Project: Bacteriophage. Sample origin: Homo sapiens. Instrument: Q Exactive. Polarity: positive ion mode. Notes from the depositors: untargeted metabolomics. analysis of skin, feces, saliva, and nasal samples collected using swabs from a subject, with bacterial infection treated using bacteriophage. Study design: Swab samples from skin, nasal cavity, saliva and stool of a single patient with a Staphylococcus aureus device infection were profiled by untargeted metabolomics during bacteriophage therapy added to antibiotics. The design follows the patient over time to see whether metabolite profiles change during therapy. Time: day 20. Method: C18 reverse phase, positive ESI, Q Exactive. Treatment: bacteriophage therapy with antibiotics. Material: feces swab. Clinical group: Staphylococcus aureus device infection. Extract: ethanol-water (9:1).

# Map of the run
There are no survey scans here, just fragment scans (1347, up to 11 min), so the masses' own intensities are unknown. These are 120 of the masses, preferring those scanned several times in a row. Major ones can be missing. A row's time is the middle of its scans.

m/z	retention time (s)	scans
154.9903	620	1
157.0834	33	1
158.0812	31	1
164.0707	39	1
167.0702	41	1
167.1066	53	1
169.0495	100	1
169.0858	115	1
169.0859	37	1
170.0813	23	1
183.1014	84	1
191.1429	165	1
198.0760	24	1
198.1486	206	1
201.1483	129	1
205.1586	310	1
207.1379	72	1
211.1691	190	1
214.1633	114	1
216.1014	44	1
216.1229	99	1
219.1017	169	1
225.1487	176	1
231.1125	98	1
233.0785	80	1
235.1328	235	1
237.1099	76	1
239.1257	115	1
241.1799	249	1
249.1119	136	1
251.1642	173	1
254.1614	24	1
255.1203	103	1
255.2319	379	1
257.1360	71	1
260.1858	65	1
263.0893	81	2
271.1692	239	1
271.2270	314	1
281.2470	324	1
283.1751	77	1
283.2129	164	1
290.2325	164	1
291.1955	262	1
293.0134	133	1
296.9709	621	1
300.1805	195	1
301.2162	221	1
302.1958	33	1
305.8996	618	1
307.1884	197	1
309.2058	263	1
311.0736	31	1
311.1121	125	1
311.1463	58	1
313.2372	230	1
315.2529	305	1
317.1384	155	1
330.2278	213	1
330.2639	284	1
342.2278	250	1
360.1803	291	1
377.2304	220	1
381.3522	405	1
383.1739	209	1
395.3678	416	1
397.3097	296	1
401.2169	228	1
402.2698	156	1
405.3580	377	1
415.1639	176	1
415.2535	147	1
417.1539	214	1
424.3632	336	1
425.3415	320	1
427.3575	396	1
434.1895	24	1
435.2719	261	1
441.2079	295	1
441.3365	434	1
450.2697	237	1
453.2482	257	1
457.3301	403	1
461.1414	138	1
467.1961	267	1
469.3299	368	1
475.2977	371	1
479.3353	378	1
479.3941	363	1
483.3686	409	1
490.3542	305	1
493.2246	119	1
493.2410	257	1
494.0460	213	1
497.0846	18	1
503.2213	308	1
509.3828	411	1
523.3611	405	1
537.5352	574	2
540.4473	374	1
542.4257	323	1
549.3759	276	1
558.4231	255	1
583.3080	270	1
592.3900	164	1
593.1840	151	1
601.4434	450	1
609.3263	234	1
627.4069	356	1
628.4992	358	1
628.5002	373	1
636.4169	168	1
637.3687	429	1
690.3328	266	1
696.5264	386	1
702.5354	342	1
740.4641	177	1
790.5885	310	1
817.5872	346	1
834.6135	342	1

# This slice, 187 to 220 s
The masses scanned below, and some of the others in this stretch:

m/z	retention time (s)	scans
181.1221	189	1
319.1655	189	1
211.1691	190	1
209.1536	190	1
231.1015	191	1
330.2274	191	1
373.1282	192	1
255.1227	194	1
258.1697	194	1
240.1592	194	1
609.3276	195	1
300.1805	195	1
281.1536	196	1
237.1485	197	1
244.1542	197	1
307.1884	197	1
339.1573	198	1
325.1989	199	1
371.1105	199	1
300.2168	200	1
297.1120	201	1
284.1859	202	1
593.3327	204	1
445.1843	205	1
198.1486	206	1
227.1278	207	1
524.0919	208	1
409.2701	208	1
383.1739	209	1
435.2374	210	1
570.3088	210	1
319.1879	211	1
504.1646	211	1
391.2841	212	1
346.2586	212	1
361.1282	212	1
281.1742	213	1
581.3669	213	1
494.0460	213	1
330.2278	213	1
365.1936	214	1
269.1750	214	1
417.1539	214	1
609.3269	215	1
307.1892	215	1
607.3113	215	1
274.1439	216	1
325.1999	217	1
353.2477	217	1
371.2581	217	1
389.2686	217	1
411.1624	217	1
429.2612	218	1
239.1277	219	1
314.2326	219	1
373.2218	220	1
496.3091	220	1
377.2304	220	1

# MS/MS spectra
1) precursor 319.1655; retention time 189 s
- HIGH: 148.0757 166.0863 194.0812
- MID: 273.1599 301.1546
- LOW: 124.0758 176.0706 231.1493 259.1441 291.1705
C17H23N2O4+; most likely C17H22N2O4 as [M+H]+. No structure assigned.
Peak formulas, by exact mass: 301.1546 = C17H21N2O3+ loss of H2O; 291.1705 = C16H23N2O3+ loss of CO; 273.1599 = C16H21N2O2+ loss of CH2O2; 259.1441 = C15H19N2O2+ loss of C2H4O2; 231.1493 = C14H19N2O+ loss of C3H4O3; 194.0812 = C10H12NO3+ loss of C7H11NO; 176.0706 = C10H10NO2+ loss of C7H13NO2; 166.0863 = C9H12NO2+ loss of C8H11NO2; 148.0757 = C9H10NO+ loss of C8H13NO3; 124.0758 = C7H10NO+ loss of C10H13NO3

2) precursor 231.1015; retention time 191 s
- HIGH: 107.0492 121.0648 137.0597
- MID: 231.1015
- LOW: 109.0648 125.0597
The ion is C14H15O3+. Class: Stilbenes.
Peak formulas, by exact mass: 231.1015 = C14H15O3+ precursor; 137.0597 = C8H9O2+ loss of C6H6O; 125.0597 = C7H9O2+ loss of C7H6O; 121.0648 = C8H9O+ loss of C6H6O2; 109.0648 = C7H9O+ loss of C7H6O2; 107.0492 = C7H7O+ loss of C7H8O2

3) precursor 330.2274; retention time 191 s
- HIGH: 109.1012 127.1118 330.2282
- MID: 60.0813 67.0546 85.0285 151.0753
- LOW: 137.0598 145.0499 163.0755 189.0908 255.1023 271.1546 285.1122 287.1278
C17H32NO5+; most likely C17H31NO5 as [M+H]+. No structure assigned.
Peak formulas, by exact mass: 330.2282 = C17H32NO5+ precursor; 271.1546 = C14H23O5+ loss of C3H9N; 163.0755 = C10H11O2+; 151.0753 = C9H11O2+; 145.0499 = C6H9O4+ loss of C11H23NO; 137.0598 = C8H9O2+; 127.1118 = C8H15O+; 109.1012 = C8H13+; 85.0285 = C4H5O2+; 67.0546 = C5H7+; 60.0813 = C3H10N+

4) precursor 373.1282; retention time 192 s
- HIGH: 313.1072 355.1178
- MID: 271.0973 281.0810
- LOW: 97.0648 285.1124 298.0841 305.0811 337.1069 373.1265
The ion is C20H21O7+.
Peak formulas, by exact mass: 373.1265 = C20H21O7+ precursor; 355.1178 = C20H19O6+ loss of H2O; 337.1069 = C20H17O5+ loss of 2 H2O; 313.1072 = C18H17O5+ loss of C2H4O2; 305.0811 = C19H13O4+; 285.1124 = C17H17O4+ loss of C3H4O3; 281.0810 = C17H13O4+ loss of C3H8O3; 271.0973 = C16H15O4+ loss of C4H6O3; 97.0648 = C6H9O+

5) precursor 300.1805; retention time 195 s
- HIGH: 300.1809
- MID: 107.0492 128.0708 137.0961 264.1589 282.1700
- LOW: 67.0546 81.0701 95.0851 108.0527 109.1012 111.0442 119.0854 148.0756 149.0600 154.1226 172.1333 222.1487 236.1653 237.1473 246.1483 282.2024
The ion is C15H26NO5+.
Peak formulas, by exact mass: 300.1809 = C15H26NO5+ precursor; 282.1700 = C15H24NO4+ loss of H2O; 264.1589 = C15H22NO3+ loss of 2 H2O; 246.1483 = C15H20NO2+ loss of 3 H2O; 236.1653 = C14H22NO2+ loss of CH2O2 + H2O; 222.1487 = C13H20NO2+ loss of C2H6O3; 172.1333 = C9H18NO2+ loss of C6H8O3; 154.1226 = C9H16NO+ loss of C6H10O4; 149.0600 = C9H9O2+; 148.0756 = C9H10NO+; 137.0961 = C9H13O+ loss of C6H13NO4; 128.0708 = C6H10NO2+ loss of C9H16O3; 119.0854 = C9H11+ loss of C6H15NO5; 111.0442 = C6H7O2+ loss of C9H19NO3; 109.1012 = C8H13+ loss of C7H13NO5; 107.0492 = C7H7O+ loss of C8H19NO4; 95.0851 = C7H11+; 81.0701 = C6H9+; 67.0546 = C5H7+

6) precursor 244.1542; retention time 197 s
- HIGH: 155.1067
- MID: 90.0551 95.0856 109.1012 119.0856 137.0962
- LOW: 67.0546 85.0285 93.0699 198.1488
The ion is C12H22NO4+.
Peak formulas, by exact mass: 198.1488 = C11H20NO2+ loss of CH2O2; 155.1067 = C9H15O2+ loss of C3H7NO2; 137.0962 = C9H13O+ loss of C3H9NO3; 119.0856 = C9H11+; 109.1012 = C8H13+ loss of C4H9NO4; 95.0856 = C7H11+ loss of C5H11NO4; 93.0699 = C7H9+ loss of C5H13NO4; 90.0551 = C3H8NO2+ loss of C9H14O2; 85.0285 = C4H5O2+ loss of C8H17NO2; 67.0546 = C5H7+ loss of C7H15NO4

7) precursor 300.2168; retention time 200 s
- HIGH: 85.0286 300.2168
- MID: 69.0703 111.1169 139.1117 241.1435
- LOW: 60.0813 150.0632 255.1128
acylcarnitine; CAR 9:1; C16H29NO4; [M+H]+. The chain is known only by its carbons and double bonds.
Peak formulas, by exact mass: 300.2168 = C16H30NO4+ precursor; 241.1435 = C13H21O4+ loss of C3H9N; 139.1117 = C9H15O+ loss of C7H15NO3; 111.1169 = C8H15+ loss of C8H15NO4; 85.0286 = C4H5O2+; 69.0703 = C5H9+; 60.0813 = C3H10N+

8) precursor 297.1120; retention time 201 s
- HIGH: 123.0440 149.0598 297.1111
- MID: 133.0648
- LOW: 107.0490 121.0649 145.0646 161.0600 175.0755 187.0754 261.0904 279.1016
The ion is C18H17O4+.
Peak formulas, by exact mass: 297.1111 = C18H17O4+ precursor; 279.1016 = C18H15O3+ loss of H2O; 261.0904 = C18H13O2+ loss of 2 H2O; 187.0754 = C12H11O2+ loss of C6H6O2; 175.0755 = C11H11O2+ loss of C7H6O2; 161.0600 = C10H9O2+ loss of C8H8O2; 149.0598 = C9H9O2+ loss of C9H8O2; 145.0646 = C10H9O+ loss of C8H8O3; 133.0648 = C9H9O+ loss of C9H8O3; 123.0440 = C7H7O2+ loss of C11H10O2; 121.0649 = C8H9O+ loss of C10H8O3; 107.0490 = C7H7O+ loss of C11H10O3

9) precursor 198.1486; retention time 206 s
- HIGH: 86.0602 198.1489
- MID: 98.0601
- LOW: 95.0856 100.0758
The ion is C11H20NO2+. Class: Pyrrolidines.
Peak formulas, by exact mass: 198.1489 = C11H20NO2+ precursor; 100.0758 = C5H10NO+ loss of C6H10O; 98.0601 = C5H8NO+ loss of C6H12O; 95.0856 = C7H11+ loss of C4H9NO2; 86.0602 = C4H8NO+ loss of C7H12O

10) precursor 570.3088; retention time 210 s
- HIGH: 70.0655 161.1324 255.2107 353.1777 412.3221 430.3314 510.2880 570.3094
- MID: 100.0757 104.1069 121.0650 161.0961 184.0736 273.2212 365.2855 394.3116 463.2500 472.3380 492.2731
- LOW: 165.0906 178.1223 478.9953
C29H48NO8S+; most likely C29H47NO8S as [M+H]+. No structure assigned. Class: Steroids and steroid derivatives.
Peak formulas, by exact mass: 570.3094 = C29H48NO8S+ precursor; 510.2880 = C27H44NO6S+ loss of C2H4O2; 492.2731 = C27H40O8+•; 463.2500 = C26H39O5S+ loss of C3H9NO3; 430.3314 = C27H44NO3+ loss of C2H4O5S; 412.3221 = C27H42NO2+ loss of C2H6O6S; 394.3116 = C27H40NO+; 353.1777 = C19H29O4S+; 273.2212 = C19H29O+; 255.2107 = C19H27+; 178.1223 = C11H16NO+; 165.0906 = C10H13O2+; 161.1324 = C12H17+; 161.0961 = C11H13O+; 121.0650 = C8H9O+; 104.1069 = C5H14NO+; 100.0757 = C5H10NO+; 70.0655 = C4H8N+

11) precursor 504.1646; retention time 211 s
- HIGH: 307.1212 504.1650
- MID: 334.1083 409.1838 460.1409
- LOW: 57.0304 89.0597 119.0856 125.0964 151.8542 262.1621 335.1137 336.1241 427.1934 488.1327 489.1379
Fragments with one fitting formula: 125.0964 C8H13O+, 119.0856 C9H11+, 89.0597 C4H9O2+. Commonly read as 89.0597 (polyethylene glycol unit), though other structures fit.

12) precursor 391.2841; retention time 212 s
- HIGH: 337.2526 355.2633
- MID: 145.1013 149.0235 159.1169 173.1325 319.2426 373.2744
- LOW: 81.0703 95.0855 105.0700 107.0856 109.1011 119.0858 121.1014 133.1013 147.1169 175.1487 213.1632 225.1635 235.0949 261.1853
The ion is C24H39O4+. Class: Steroids and steroid derivatives.
Peak formulas, by exact mass: 373.2744 = C24H37O3+ loss of H2O; 355.2633 = C24H35O2+ loss of 2 H2O; 337.2526 = C24H33O+ loss of 3 H2O; 319.2426 = C24H31+; 261.1853 = C17H25O2+ loss of C7H14O2; 213.1632 = C16H21+ loss of C8H18O4; 175.1487 = C13H19+; 173.1325 = C13H17+; 159.1169 = C12H15+; 149.0235 = C8H5O3+; 147.1169 = C11H15+; 145.1013 = C11H13+; 133.1013 = C10H13+; 121.1014 = C9H13+; 119.0858 = C9H11+; 109.1011 = C8H13+; 107.0856 = C8H11+; 105.0700 = C8H9+; 95.0855 = C7H11+; 81.0703 = C6H9+

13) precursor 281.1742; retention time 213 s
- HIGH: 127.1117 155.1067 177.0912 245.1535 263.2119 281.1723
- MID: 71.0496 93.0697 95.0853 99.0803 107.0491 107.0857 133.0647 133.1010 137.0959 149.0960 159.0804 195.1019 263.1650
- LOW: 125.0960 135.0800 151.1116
Mass differences fit 2 H2O to 245.1535. Fragments with one fitting formula: 155.1067 C9H15O2+, 151.1116 C10H15O+, 149.0960 C10H13O+, 137.0959 C9H13O+, 133.1010 C10H13+, 127.1117 C8H15O+, 125.0960 C8H13O+, 107.0857 C8H11+, 107.0491 C7H7O+, 99.0803 C6H11O+, 95.0853 C7H11+, 93.0697 C7H9+, 71.0496 C4H7O+.

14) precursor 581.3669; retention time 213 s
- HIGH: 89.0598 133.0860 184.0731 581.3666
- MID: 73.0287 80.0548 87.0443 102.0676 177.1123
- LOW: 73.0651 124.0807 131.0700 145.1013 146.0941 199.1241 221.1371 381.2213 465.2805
Fragments with one fitting formula: 145.1013 C11H13+, 133.0860 C6H13O3+, 89.0598 C4H9O2+, 87.0443 C4H7O2+, 73.0651 C4H9O+, 73.0287 C3H5O2+. Commonly read as 133.0860 (polyethylene glycol unit), 89.0598 (polyethylene glycol unit), though other structures fit.

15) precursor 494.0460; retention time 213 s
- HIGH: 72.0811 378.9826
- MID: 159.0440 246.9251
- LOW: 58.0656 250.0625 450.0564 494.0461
Fragments with one fitting formula: 72.0811 C4H10N+, 58.0656 C3H8N+. Candidate ion formulas, none certain: C18H18NNaO12P+ 0.26; C15H22KNO13P+ 0.09.

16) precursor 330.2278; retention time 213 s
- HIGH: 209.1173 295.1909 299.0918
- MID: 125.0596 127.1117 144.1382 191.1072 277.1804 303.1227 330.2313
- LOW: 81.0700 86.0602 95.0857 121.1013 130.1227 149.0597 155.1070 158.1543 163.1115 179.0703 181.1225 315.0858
C17H32NO5+; most likely C17H28O5 as [M+NH4]+. No structure assigned. Much of the strong signal is not assigned to this ion.

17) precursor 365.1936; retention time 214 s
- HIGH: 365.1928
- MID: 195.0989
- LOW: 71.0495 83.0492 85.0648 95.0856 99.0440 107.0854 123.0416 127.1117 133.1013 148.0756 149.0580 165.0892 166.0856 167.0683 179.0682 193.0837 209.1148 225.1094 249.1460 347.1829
C18H30NaO6+; most likely C18H30O6 as [M+Na]+. No structure assigned. This scan alone may not settle the call.
Peak formulas, by exact mass: 365.1928 = C18H30NaO6+ precursor; 347.1829 = C18H28NaO5+ loss of H2O; 249.1460 = C13H22NaO3+ loss of C5H8O3; 225.1094 = C10H18NaO4+ loss of C8H12O2; 209.1148 = C10H18NaO3+ loss of C8H12O3; 195.0989 = C9H16NaO3+ loss of C9H14O3; 193.0837 = C9H14NaO3+ loss of C9H16O3; 179.0682 = C8H12NaO3+ loss of C10H18O3; 167.0683 = C7H12NaO3+ loss of C11H18O3; 165.0892 = C8H14NaO2+; 149.0580 = C7H10NaO2+; 133.1013 = C10H13+; 127.1117 = C8H15O+; 123.0416 = C5H8NaO2+; 107.0854 = C8H11+; 99.0440 = C5H7O2+; 95.0856 = C7H11+; 85.0648 = C5H9O+; 83.0492 = C5H7O+; 71.0495 = C4H7O+

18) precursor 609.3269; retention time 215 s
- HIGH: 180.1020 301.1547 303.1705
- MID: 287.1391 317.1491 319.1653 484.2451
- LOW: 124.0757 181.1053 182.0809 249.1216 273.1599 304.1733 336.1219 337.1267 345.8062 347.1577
C33H45N4O7+; most likely C33H44N4O7 as [M+H]+. No structure assigned. Class: Tetrapyrroles and derivatives.
Peak formulas, by exact mass: 484.2451 = C26H34N3O6+ loss of C7H11NO; 319.1653 = C17H23N2O4+; 317.1491 = C17H21N2O4+; 303.1705 = C17H23N2O3+; 301.1547 = C17H21N2O3+; 287.1391 = C16H19N2O3+; 273.1599 = C16H21N2O2+; 182.0809 = C9H12NO3+; 180.1020 = C10H14NO2+; 124.0757 = C7H10NO+

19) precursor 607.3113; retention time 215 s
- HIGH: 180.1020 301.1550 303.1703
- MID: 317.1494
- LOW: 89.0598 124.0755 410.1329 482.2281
C33H43N4O7+; most likely C33H42N4O7 as [M+H]+. No structure assigned. Class: Tetrapyrroles and derivatives.
Peak formulas, by exact mass: 482.2281 = C26H32N3O6+ loss of C7H11NO; 317.1494 = C17H21N2O4+; 303.1703 = C17H23N2O3+; 301.1550 = C17H21N2O3+; 180.1020 = C10H14NO2+; 124.0755 = C7H10NO+

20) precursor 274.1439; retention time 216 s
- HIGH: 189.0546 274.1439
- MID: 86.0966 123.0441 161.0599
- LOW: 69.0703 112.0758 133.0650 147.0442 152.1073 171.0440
[M+H]+ of C16H19NO3; best candidate, uncertain: O=C(C=CC=Cc1ccc(O)c(O)c1)N1CCCCC1. Class: Piperidines.
Peak formulas, by exact mass: 274.1439 = C16H20NO3+ precursor; 189.0546 = C11H9O3+ loss of C5H11N; 171.0440 = C11H7O2+ loss of C5H13NO; 161.0599 = C10H9O2+ loss of C6H11NO; 152.1073 = C9H14NO+ loss of C7H6O2; 147.0442 = C9H7O2+ loss of C7H13NO; 133.0650 = C9H9O+ loss of C7H11NO2; 123.0441 = C7H7O2+ loss of C9H13NO; 112.0758 = C6H10NO+ loss of C10H10O2; 86.0966 = C5H12N+ loss of C11H8O3; 69.0703 = C5H9+
Possible structures for C16H19NO3 [M+H]+ (probability): O=C(C=CC=Cc1ccc(O)c(O)c1)N1CCCCC1: 66%; something else: 34%

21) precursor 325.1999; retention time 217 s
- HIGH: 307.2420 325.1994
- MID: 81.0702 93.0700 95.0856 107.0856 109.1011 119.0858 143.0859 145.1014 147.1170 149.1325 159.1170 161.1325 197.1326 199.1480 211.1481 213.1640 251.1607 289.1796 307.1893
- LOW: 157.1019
Best ion formula, uncertain: C18H29O5+. This scan alone may not settle the call.
Peak formulas, by exact mass: 325.1994 = C18H29O5+ precursor; 289.1796 = C18H25O3+ loss of 2 H2O; 213.1640 = C16H21+; 211.1481 = C16H19+; 199.1480 = C15H19+; 197.1326 = C15H17+; 161.1325 = C12H17+ loss of C6H12O5; 159.1170 = C12H15+ loss of C6H14O5; 157.1019 = C12H13+; 149.1325 = C11H17+ loss of C7H12O5; 147.1170 = C11H15+ loss of C7H14O5; 145.1014 = C11H13+ loss of C7H16O5; 143.0859 = C11H11+; 119.0858 = C9H11+; 109.1011 = C8H13+; 107.0856 = C8H11+; 95.0856 = C7H11+; 93.0700 = C7H9+; 81.0702 = C6H9+

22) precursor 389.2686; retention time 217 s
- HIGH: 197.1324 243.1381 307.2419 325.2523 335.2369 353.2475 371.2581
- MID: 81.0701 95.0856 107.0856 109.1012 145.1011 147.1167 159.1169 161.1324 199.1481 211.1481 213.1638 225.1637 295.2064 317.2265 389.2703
[M+H-H2O]+ of 3-alpha-7-beta-12-keto (C24H38O5); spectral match. CC(CCC(=O)O)C1CCC2C3C(O)CC4CC(O)CCC4(C)C3CC(=O)C12C. (Lipids and lipid-like molecules > Steroids and steroid derivatives).
Peak formulas, by exact mass: 389.2703 = C24H37O4+ precursor; 371.2581 = C24H35O3+ loss of H2O; 353.2475 = C24H33O2+ loss of 2 H2O; 335.2369 = C24H31O+ loss of 3 H2O; 325.2523 = C23H33O+ loss of CH2O2 + H2O; 317.2265 = C24H29+; 307.2419 = C23H31+; 295.2064 = C21H27O+; 243.1381 = C16H19O2+ loss of C8H18O2; 225.1637 = C17H21+ loss of C7H16O4; 213.1638 = C16H21+ loss of C8H16O4; 211.1481 = C16H19+ loss of C8H18O4; 199.1481 = C15H19+ loss of C9H18O4; 197.1324 = C15H17+ loss of C9H20O4; 161.1324 = C12H17+; 159.1169 = C12H15+; 147.1167 = C11H15+; 145.1011 = C11H13+; 107.0856 = C8H11+

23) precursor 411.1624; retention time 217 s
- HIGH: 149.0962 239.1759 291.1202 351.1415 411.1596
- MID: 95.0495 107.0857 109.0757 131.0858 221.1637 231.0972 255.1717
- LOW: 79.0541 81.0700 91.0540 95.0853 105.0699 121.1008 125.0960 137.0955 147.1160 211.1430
Mass differences fit C2H4O2 to 351.1415. Fragments with one fitting formula: 149.0962 C10H13O+, 131.0858 C10H11+, 125.0960 C8H13O+, 121.1008 C9H13+, 109.0757 C6H9N2+, 107.0857 C8H11+, 105.0699 C8H9+, 95.0853 C7H11+, 95.0495 C6H7O+, 91.0540 C7H7+, 81.0700 C6H9+, 79.0541 C6H7+. Candidate ion formulas, none certain: C16H23N6O7+ 0.15.

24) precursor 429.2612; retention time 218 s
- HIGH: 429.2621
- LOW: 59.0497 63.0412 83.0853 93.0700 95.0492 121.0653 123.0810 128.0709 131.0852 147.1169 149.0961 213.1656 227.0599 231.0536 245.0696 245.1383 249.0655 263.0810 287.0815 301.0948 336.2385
The ion is C24H38NaO5+. Another ion of the same compound would help confirm this.

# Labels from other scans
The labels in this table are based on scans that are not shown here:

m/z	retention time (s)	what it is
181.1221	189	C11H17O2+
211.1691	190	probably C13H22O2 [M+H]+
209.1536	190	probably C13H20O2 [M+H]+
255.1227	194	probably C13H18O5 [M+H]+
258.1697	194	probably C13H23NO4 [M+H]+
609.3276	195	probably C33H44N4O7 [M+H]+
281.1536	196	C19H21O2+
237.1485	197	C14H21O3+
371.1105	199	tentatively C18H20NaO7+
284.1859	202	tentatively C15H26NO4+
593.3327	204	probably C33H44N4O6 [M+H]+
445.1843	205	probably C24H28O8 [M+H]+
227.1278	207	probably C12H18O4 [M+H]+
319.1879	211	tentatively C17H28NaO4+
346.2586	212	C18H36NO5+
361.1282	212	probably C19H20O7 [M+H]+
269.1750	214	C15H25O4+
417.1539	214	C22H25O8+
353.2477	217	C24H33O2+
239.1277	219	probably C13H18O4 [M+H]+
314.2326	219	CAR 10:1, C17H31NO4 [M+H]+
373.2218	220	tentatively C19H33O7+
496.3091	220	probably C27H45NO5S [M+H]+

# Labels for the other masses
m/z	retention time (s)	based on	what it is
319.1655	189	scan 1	probably C17H22N2O4 [M+H]+
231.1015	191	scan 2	C14H15O3+
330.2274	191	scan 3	probably C17H31NO5 [M+H]+
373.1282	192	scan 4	C20H21O7+
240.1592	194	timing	probably [M+H-H2O]+ of the molecule that gives 258.1697 (C13H23NO4)
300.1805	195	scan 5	C15H26NO5+
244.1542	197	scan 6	C12H22NO4+
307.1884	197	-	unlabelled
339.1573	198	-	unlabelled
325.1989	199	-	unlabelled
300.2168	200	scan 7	CAR 9:1, C16H29NO4 [M+H]+
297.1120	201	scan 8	C18H17O4+
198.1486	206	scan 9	C11H20NO2+
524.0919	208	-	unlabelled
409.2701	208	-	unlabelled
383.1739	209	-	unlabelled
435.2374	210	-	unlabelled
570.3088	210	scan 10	probably C29H47NO8S [M+H]+
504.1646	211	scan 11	unlabelled
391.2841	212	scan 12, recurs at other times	C24H39O4+ (perhaps background, or a peak's tail)
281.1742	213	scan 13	unlabelled
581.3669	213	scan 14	unlabelled
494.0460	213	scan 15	unlabelled
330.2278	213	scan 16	probably C17H28O5 [M+NH4]+ (the spectrum may be mixed)
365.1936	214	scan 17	probably C18H30O6 [M+Na]+
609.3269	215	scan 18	probably C33H44N4O7 [M+H]+
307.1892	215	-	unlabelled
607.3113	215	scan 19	probably C33H42N4O7 [M+H]+
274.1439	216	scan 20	tentatively O=C(C=CC=Cc1ccc(O)c(O)c1)N1CCCCC1, C16H19NO3 [M+H]+
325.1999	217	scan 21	tentatively C18H29O5+
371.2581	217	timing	probably [M+H-2H2O]+ of the molecule that gives 389.2686 (putatively 3-alpha-7-beta-12-keto)
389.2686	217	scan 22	putatively 3-alpha-7-beta-12-keto, C24H38O5 [M+H-H2O]+
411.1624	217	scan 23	unlabelled
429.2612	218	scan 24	probably C24H38NaO5+
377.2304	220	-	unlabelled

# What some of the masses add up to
- At 194 s, 2 masses probably come from one molecule, C13H23NO4: 258.1697 [M+H]+ and 240.1592 [M+H-H2O]+.
- At 217 s, 2 masses probably come from one molecule, putatively 3-alpha-7-beta-12-keto (C24H38O5): 389.2686 [M+H-H2O]+ and 371.2581 [M+H-2H2O]+.